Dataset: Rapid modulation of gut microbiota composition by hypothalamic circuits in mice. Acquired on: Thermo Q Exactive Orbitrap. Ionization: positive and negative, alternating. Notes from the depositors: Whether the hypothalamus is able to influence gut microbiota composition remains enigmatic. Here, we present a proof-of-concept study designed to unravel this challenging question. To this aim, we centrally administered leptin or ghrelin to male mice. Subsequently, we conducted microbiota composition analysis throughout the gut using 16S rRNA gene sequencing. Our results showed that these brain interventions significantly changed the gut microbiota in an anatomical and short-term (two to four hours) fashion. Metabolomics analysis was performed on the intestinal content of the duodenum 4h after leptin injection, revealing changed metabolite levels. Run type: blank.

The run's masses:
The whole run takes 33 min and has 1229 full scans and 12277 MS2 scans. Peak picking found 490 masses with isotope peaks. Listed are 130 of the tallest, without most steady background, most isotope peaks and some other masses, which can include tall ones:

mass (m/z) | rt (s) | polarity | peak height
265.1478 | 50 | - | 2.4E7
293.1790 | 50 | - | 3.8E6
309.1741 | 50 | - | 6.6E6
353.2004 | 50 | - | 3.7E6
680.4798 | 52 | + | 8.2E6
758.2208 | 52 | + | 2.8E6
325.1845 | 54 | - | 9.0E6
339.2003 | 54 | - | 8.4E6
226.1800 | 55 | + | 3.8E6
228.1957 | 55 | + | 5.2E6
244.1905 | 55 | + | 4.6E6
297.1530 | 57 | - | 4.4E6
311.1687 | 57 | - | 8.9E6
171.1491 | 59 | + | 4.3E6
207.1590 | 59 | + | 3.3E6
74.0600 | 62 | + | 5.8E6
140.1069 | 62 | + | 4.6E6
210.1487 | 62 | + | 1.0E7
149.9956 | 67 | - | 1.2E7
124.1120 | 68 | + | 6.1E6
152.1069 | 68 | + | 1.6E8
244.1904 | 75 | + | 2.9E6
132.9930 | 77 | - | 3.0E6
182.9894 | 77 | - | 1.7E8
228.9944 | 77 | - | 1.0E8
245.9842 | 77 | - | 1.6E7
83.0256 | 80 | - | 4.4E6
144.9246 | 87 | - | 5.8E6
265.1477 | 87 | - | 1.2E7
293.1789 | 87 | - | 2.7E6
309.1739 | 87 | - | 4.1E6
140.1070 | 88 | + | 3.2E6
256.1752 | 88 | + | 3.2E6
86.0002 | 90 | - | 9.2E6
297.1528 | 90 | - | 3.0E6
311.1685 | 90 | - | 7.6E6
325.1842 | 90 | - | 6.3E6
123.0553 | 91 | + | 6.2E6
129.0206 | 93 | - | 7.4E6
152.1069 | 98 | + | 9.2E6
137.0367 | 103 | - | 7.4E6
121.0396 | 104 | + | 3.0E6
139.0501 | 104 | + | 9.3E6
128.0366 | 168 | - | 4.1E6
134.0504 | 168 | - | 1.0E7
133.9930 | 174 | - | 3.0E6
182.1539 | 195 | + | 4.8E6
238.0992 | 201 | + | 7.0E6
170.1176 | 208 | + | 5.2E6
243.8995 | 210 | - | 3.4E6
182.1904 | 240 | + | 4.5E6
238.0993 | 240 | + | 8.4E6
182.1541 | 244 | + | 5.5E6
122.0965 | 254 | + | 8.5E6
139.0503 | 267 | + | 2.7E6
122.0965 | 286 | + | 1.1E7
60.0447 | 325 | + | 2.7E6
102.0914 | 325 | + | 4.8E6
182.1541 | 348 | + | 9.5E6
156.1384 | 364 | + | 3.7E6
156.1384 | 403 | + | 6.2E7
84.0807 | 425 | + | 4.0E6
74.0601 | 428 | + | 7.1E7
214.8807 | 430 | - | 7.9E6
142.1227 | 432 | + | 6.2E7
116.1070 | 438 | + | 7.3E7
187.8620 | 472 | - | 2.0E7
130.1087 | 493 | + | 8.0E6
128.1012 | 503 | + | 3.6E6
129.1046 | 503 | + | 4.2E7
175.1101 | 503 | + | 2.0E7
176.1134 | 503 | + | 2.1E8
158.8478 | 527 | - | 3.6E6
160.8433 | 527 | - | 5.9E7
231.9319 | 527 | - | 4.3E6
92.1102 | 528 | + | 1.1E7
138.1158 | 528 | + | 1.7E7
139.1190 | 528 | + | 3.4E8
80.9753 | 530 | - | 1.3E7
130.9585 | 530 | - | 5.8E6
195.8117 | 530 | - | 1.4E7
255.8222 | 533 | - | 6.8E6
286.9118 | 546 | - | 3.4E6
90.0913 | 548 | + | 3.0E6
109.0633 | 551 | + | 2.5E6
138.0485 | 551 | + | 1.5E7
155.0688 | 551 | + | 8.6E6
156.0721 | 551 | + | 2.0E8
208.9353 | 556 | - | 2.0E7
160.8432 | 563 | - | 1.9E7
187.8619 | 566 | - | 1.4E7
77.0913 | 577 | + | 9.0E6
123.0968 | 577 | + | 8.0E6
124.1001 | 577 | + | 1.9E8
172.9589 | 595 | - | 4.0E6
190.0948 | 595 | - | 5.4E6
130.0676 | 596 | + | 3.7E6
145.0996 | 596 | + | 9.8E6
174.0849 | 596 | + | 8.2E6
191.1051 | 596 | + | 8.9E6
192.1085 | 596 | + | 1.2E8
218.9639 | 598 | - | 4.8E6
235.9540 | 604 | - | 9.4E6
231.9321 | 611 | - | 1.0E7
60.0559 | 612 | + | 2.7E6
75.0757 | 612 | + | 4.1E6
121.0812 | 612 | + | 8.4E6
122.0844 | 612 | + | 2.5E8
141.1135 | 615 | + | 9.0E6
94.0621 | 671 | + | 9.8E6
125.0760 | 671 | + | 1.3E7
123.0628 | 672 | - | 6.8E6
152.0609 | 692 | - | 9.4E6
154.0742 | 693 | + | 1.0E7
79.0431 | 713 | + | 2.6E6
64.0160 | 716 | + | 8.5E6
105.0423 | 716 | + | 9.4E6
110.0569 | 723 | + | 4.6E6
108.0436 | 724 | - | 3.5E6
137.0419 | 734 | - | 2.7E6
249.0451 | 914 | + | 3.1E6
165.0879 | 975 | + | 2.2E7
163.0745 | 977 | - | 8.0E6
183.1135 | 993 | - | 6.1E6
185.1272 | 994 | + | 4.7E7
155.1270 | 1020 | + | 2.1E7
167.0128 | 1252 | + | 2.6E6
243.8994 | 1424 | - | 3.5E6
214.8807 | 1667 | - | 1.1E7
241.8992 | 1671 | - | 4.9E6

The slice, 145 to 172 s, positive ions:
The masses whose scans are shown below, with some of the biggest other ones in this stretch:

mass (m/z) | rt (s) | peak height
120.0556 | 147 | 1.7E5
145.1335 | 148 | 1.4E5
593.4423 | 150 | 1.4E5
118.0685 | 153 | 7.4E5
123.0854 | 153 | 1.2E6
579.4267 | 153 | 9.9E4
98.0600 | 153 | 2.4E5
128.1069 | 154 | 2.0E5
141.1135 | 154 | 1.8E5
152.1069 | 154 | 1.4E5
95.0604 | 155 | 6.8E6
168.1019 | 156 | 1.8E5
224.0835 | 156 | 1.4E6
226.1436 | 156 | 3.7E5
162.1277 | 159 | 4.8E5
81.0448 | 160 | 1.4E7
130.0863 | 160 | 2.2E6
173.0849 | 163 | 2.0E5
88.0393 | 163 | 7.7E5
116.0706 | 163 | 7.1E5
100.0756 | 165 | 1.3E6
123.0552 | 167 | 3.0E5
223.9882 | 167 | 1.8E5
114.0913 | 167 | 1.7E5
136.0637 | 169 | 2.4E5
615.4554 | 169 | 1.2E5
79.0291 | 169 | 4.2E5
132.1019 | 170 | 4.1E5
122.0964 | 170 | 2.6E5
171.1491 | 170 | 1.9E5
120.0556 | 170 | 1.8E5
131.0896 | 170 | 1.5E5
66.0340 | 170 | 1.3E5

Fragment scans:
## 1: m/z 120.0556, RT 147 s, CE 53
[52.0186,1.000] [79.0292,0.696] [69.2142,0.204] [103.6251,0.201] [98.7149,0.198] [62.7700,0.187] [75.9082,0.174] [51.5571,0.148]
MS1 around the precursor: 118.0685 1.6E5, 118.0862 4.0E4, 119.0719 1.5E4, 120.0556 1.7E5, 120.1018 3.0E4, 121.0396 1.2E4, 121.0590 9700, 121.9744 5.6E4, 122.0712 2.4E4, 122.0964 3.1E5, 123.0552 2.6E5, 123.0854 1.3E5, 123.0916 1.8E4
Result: Ion formula C6H6N3+; adduct and structure open.
Fragment ions: 52.0186 C3H2N+ (C3H4N2 lost); 79.0292 C4H3N2+ (C2H3N lost)

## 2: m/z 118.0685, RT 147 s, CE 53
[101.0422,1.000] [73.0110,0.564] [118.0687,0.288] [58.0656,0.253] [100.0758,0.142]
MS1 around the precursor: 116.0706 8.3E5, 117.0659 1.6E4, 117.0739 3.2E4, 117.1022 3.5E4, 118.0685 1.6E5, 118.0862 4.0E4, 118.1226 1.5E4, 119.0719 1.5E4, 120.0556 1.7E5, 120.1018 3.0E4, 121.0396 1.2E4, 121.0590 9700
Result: C5H12NS+; most likely C5H11NS as [M+H]+. No structure assigned.
Fragment ions: 58.0656 C3H8N+ (C2H4S lost); 73.0110 C3H5S+ (C2H7N lost); 101.0422 C5H9S+ (NH3 lost); 118.0687 precursor
Ranked candidates for C5H11NS [M+H]+: 0.09 2-(thietan-2-yl)ethanamine, NCCC1CCS1; 0.07 3-amino-3-methylbut-1-ene-2-thiol, C=C(S)C(C)(C)N; 0.05 4-amino-3-methylbut-2-ene-2-thiol, CC(S)=C(C)CN; 0.79 something else

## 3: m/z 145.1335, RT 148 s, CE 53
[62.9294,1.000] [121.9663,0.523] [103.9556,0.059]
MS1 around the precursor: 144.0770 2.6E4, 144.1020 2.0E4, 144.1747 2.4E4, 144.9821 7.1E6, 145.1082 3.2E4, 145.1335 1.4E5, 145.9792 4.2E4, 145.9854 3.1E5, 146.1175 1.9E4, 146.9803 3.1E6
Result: Tentative composition C7H17N2O+. Another ion of the same compound would help confirm this. Some main peaks are unassigned, so the spectrum may be mixed. The spectrum may be mixed.

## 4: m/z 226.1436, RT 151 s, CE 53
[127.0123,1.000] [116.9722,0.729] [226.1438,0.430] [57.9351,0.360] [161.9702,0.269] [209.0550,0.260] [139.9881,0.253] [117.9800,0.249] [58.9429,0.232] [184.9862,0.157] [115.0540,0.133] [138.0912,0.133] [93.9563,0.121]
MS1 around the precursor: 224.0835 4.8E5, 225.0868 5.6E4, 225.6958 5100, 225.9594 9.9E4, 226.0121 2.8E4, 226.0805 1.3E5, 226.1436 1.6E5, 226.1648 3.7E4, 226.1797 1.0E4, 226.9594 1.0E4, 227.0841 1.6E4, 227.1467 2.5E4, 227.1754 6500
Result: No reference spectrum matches. No confident formula. The spectrum may be mixed.

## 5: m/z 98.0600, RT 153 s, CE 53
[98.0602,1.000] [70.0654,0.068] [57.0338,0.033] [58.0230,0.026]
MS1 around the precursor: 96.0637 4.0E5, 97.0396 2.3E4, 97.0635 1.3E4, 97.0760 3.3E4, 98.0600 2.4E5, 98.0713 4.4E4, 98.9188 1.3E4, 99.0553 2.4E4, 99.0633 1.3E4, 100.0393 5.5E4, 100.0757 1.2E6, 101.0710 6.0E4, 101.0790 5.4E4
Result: Ion formula C5H8NO+; adduct and structure open.
Fragment ions: 57.0338 C3H5O+ (C2H3N lost); 70.0654 C4H8N+ (CO lost); 98.0602 precursor

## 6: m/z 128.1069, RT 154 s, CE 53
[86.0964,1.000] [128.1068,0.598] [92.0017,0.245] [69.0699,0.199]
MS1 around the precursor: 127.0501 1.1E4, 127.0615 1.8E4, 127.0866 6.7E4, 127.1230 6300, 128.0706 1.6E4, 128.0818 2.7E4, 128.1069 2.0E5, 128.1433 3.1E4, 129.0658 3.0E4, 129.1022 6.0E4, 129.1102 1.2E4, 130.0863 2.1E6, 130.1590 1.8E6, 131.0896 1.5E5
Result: C7H14NO+; most likely C7H13NO as [M+H]+. No structure assigned.
Fragment ions: 69.0699 C5H9+ (C2H5NO lost); 86.0964 C5H12N+ (C2H2O lost); 128.1068 precursor
Ranked candidates for C7H13NO [M+H]+: 0.30 1-acetylpiperidine, CC(=O)N1CCCCC1; 0.70 something else

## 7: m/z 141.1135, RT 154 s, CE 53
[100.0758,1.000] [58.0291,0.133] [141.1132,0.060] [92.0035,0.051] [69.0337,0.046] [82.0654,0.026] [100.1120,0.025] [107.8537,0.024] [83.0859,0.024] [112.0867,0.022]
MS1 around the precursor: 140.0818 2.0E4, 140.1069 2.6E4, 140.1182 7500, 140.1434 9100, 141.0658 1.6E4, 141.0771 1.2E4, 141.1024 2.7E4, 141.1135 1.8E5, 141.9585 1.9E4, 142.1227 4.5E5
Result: Ion formula C6H13N4+; adduct and structure open.

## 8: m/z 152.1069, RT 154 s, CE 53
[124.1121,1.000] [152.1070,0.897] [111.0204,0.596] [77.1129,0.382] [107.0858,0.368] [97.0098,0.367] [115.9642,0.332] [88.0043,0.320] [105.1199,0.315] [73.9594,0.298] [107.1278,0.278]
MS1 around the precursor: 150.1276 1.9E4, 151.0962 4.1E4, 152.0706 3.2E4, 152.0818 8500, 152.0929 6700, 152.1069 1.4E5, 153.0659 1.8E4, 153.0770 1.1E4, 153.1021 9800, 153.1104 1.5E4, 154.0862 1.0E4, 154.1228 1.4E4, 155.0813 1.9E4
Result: Tentative composition C9H14NO+.

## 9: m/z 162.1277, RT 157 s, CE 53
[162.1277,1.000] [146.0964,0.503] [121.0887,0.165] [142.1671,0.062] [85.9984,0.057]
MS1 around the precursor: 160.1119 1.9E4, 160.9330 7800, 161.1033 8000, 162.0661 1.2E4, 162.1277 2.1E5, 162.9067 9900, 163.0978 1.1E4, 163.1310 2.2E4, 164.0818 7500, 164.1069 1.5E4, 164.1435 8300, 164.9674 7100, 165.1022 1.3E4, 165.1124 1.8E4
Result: C11H16N+; most likely C11H15N as [M+H]+. No structure assigned.
Fragment ions: 121.0887 C8H11N+•; 146.0964 C10H12N+ (CH4 lost); 162.1277 precursor

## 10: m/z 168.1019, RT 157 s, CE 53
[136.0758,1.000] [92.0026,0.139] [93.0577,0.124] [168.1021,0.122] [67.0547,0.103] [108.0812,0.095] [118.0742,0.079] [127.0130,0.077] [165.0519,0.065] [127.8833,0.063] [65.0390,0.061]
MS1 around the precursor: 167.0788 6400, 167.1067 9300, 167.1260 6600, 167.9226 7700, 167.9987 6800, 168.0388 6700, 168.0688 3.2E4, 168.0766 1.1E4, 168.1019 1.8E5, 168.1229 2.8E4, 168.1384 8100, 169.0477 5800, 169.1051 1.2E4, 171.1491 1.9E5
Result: C9H14NO2+; most likely C9H13NO2 as [M+H]+. No structure assigned.
Fragment ions: 65.0390 C5H5+; 67.0547 C5H7+; 93.0577 C6H7N+•; 108.0812 C7H10N+ (C2H4O2 lost); 136.0758 C8H10NO+ (CH4O lost); 168.1021 precursor

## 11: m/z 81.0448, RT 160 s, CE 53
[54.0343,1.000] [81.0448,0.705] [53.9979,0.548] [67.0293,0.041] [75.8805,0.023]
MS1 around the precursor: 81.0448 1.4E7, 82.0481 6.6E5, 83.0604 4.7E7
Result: C4H5N2+; most likely C4H4N2 as [M+H]+. No structure assigned.
Fragment ions: 54.0343 C3H4N+ (HCN lost); 67.0293 C3H3N2+ (CH2 lost); 81.0448 precursor

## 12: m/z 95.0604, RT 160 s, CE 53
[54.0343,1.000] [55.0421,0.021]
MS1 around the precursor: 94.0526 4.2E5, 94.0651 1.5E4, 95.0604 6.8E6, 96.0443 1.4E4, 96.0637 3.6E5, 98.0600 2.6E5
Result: Ion formula C5H7N2+; adduct and structure open.
Fragment ions: 54.0343 C3H4N+ (C2H3N lost)

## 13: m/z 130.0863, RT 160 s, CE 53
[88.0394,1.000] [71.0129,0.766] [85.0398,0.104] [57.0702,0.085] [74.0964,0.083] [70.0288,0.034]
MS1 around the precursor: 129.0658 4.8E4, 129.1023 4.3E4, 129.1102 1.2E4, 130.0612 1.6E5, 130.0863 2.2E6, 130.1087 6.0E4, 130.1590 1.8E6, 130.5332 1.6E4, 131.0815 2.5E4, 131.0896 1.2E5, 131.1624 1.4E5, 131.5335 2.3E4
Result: Ion formula C6H12NO2+; adduct and structure open.
Fragment ions: 57.0702 C4H9+ (C2H3NO2 lost); 71.0129 C3H3O2+ (C3H9N lost); 74.0964 C4H12N+ (C2O2 lost); 88.0394 C3H6NO2+ (C3H6 lost)

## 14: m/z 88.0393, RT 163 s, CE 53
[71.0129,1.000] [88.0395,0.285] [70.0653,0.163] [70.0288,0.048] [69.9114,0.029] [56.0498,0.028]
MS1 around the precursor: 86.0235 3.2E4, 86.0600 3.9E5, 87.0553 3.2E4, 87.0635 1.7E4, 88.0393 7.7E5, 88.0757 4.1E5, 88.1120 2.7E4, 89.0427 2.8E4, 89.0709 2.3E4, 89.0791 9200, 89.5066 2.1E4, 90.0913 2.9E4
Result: Ion formula C3H6NO2+; adduct and structure open.
Fragment ions: 70.0288 C3H4NO+ (H2O lost); 71.0129 C3H3O2+ (NH3 lost); 88.0395 precursor

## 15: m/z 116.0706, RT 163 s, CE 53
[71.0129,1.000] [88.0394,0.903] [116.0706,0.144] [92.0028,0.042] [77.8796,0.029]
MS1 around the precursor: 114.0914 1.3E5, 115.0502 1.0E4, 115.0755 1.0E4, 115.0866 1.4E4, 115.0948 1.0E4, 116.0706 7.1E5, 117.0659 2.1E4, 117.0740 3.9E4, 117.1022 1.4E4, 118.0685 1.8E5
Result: C5H10NO2+; most likely C5H9NO2 as [M+H]+. No structure assigned.
Fragment ions: 71.0129 C3H3O2+ (C2H7N lost); 88.0394 C3H6NO2+ (C2H4 lost); 116.0706 precursor
Ranked candidates for C5H9NO2 [M+H]+: 0.10 3-ethoxyprop-2-enamide, CCOC=CC(N)=O; 0.90 something else

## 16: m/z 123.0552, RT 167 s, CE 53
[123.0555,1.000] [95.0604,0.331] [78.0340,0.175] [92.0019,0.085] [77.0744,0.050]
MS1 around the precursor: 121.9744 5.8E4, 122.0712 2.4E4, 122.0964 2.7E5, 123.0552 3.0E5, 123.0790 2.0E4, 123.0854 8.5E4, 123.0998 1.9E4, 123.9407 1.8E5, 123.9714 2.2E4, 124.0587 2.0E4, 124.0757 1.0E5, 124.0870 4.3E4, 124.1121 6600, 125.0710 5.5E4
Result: Ion formula C6H7N2O+; adduct and structure open.
Fragment ions: 78.0340 C5H4N+ (CH3NO lost); 95.0604 C5H7N2+ (CO lost); 123.0555 precursor

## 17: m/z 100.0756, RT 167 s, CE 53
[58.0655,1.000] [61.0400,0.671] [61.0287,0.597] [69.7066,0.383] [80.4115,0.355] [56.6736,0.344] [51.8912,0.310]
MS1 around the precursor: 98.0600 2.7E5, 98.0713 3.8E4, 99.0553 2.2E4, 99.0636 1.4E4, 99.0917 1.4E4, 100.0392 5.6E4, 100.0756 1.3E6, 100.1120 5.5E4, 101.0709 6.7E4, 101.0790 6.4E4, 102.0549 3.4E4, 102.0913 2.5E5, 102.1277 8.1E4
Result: Ion formula C5H10NO+; adduct and structure open. A better scan would help confirm this. Some main peaks are unassigned, so the spectrum may be mixed.

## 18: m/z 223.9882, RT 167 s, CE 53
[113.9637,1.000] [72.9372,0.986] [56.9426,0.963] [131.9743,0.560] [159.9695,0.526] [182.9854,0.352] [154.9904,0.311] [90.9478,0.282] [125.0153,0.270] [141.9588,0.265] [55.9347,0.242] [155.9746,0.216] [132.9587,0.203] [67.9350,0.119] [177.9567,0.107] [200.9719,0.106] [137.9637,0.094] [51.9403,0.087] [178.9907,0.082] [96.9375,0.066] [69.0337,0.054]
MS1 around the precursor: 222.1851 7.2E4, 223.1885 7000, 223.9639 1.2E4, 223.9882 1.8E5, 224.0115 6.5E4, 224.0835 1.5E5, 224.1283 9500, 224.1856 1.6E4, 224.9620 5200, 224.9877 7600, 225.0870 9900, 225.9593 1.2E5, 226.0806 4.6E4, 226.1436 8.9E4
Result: Reads as inorganic or metal-containing ion. The spectrum may be mixed.

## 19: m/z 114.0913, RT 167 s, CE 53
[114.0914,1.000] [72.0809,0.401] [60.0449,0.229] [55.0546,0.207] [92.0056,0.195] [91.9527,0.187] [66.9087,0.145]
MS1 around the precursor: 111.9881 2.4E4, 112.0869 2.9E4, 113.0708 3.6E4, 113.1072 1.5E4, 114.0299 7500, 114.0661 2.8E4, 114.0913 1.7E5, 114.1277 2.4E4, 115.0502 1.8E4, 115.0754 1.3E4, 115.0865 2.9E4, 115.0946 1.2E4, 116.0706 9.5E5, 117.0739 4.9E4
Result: Ion formula C6H12NO+; adduct and structure open.
Fragment ions: 55.0546 C4H7+ (C2H5NO lost); 60.0449 C2H6NO+ (C4H6 lost); 72.0809 C4H10N+ (C2H2O lost); 114.0914 precursor
Ranked candidates: 0.08 5-ethyl-2-methylidene-1,3-oxazolidine, C=C1NCC(CC)O1 as [M+H]+; 0.06 N-acetylpyrrolidine, CC(=O)N1CCCC1 as [M+H]+; 0.04 N-(4-hydroxybutyl)acetamide, CC(=O)NCCCCO as [M+H-H2O]+; 0.82 something else

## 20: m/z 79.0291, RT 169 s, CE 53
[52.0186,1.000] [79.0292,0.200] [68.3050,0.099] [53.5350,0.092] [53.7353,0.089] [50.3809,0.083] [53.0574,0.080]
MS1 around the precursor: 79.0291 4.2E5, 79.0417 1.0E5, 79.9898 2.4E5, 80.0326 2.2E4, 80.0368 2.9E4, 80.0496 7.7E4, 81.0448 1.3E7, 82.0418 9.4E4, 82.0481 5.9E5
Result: C4H3N2+; most likely C4H2N2 as [M+H]+. No structure assigned. A better scan would help confirm this.
Fragment ions: 52.0186 C3H2N+ (HCN lost); 79.0292 precursor
Ranked candidates for C4H2N2 [M+H]+: 0.33 fumaronitrile, N#CC=CC#N; 0.67 something else

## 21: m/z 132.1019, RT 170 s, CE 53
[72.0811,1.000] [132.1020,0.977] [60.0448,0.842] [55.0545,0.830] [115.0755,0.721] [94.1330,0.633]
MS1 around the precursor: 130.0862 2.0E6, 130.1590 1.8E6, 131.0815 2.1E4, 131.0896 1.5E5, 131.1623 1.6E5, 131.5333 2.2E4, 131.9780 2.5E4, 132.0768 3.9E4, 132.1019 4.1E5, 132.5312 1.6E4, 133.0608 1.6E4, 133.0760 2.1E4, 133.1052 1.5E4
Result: C6H14NO2+; most likely C6H13NO2 as [M+H]+. No structure assigned.
Fragment ions: 55.0545 C4H7+ (C2H7NO2 lost); 60.0448 C2H6NO+ (C4H8O lost); 72.0811 C4H10N+ (C2H4O2 lost); 115.0755 C6H11O2+ (NH3 lost); 132.1020 precursor

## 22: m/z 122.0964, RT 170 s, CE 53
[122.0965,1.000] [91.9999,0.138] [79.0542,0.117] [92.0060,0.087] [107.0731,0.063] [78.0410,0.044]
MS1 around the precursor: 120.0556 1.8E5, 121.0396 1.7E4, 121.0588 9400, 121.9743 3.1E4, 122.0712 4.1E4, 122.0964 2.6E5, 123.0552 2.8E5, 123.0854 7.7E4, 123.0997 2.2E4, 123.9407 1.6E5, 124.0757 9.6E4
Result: C8H12N+; most likely C8H11N as [M+H]+. No structure assigned.

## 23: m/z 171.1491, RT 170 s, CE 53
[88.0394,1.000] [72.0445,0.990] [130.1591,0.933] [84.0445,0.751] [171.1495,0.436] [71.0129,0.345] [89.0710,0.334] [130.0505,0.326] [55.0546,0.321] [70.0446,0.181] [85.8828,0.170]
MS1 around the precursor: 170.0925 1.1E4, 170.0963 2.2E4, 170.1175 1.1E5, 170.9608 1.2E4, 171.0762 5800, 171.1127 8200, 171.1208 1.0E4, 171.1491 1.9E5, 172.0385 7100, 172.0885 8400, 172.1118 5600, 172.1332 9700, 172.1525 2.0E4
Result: Ion formula C9H19N2O+; adduct and structure open. A better scan would help confirm this. Some main peaks are unassigned, so the spectrum may be mixed.

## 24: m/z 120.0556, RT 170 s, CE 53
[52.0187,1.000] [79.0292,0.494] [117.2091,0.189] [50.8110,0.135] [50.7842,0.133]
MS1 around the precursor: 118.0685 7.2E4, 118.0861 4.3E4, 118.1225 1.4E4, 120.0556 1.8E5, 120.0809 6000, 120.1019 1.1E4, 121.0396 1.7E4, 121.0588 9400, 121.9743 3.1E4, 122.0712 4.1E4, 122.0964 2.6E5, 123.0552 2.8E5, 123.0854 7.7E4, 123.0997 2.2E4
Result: Ion formula C6H6N3+; adduct and structure open.
Fragment ions: 52.0187 C3H2N+ (C3H4N2 lost); 79.0292 C4H3N2+ (C2H3N lost)

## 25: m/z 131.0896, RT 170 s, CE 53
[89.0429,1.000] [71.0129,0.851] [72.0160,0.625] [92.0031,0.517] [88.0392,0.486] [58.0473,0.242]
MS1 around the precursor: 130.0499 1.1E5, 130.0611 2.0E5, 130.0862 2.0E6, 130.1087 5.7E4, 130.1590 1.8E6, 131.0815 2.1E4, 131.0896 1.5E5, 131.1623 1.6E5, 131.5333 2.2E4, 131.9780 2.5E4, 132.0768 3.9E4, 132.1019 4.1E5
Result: Ion formula C6H12NO2+; adduct and structure open. The selected precursor is its M+1 isotope peak. The spectrum may be mixed.

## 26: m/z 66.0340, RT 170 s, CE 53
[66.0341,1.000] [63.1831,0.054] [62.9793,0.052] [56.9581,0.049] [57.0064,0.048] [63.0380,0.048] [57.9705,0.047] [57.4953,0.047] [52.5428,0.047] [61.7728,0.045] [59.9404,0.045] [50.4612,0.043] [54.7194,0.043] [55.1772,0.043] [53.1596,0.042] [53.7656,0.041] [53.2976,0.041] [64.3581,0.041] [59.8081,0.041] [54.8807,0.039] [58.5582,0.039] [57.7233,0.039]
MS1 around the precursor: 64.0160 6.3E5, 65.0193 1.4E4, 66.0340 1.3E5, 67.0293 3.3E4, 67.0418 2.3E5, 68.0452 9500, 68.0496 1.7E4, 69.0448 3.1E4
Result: Tentative composition C4H4N+. Another ion of the same compound would help confirm this.

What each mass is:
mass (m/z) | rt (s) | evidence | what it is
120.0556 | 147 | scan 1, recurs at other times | C6H6N3+ (perhaps background, or a peak's tail)
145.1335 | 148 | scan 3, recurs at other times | tentatively C7H17N2O+ (the spectrum may be mixed) (perhaps background, or a peak's tail)
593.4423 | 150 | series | likely an ethoxylated polymer, in a series with steps of C2H4O
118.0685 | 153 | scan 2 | probably C5H11NS [M+H]+
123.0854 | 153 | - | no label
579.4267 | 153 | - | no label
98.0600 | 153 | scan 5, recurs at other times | C5H8NO+ (perhaps background, or a peak's tail)
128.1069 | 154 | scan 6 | probably C7H13NO [M+H]+
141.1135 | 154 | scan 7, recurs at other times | probably C6H13N4+ (perhaps background, or a peak's tail)
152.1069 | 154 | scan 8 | tentatively C9H14NO+
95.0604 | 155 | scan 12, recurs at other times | C5H7N2+ (perhaps background, or a peak's tail)
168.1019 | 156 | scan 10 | probably C9H13NO2 [M+H]+
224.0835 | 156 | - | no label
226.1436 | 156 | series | likely an ethoxylated polymer, in a series with steps of C2H4O
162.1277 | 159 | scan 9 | probably C11H15N [M+H]+
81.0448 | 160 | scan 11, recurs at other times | probably C4H4N2 [M+H]+ (perhaps background, or a peak's tail)
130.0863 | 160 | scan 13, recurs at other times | C6H12NO2+ (perhaps background, or a peak's tail)
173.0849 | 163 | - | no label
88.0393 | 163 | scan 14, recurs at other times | C3H6NO2+ (perhaps background, or a peak's tail)
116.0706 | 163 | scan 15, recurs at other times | probably C5H9NO2 [M+H]+ (perhaps background, or a peak's tail)
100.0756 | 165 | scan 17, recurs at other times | probably C5H10NO+ (the spectrum may be mixed) (perhaps background, or a peak's tail)
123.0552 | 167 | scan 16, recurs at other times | C6H7N2O+ (perhaps background, or a peak's tail)
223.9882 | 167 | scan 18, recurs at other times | probably an inorganic or metal-containing ion (perhaps background, or a peak's tail)
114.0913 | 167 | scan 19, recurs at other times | C6H12NO+ (perhaps background, or a peak's tail)
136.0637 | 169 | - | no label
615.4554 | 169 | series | likely an ethoxylated polymer, in a series with steps of C2H4O
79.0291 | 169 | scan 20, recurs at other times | probably C4H2N2 [M+H]+ (perhaps background, or a peak's tail)
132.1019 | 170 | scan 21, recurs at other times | probably C6H13NO2 [M+H]+ (perhaps background, or a peak's tail)
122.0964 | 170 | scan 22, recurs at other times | probably C8H11N [M+H]+ (perhaps background, or a peak's tail)
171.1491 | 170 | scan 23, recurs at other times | probably C9H19N2O+ (the spectrum may be mixed) (perhaps background, or a peak's tail)
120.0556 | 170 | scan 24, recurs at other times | C6H6N3+ (perhaps background, or a peak's tail)
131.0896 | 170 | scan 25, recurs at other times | perhaps an isotope peak of C6H12NO2+ (perhaps background, or a peak's tail)
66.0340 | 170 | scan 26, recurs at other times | tentatively C4H4N+ (perhaps background, or a peak's tail)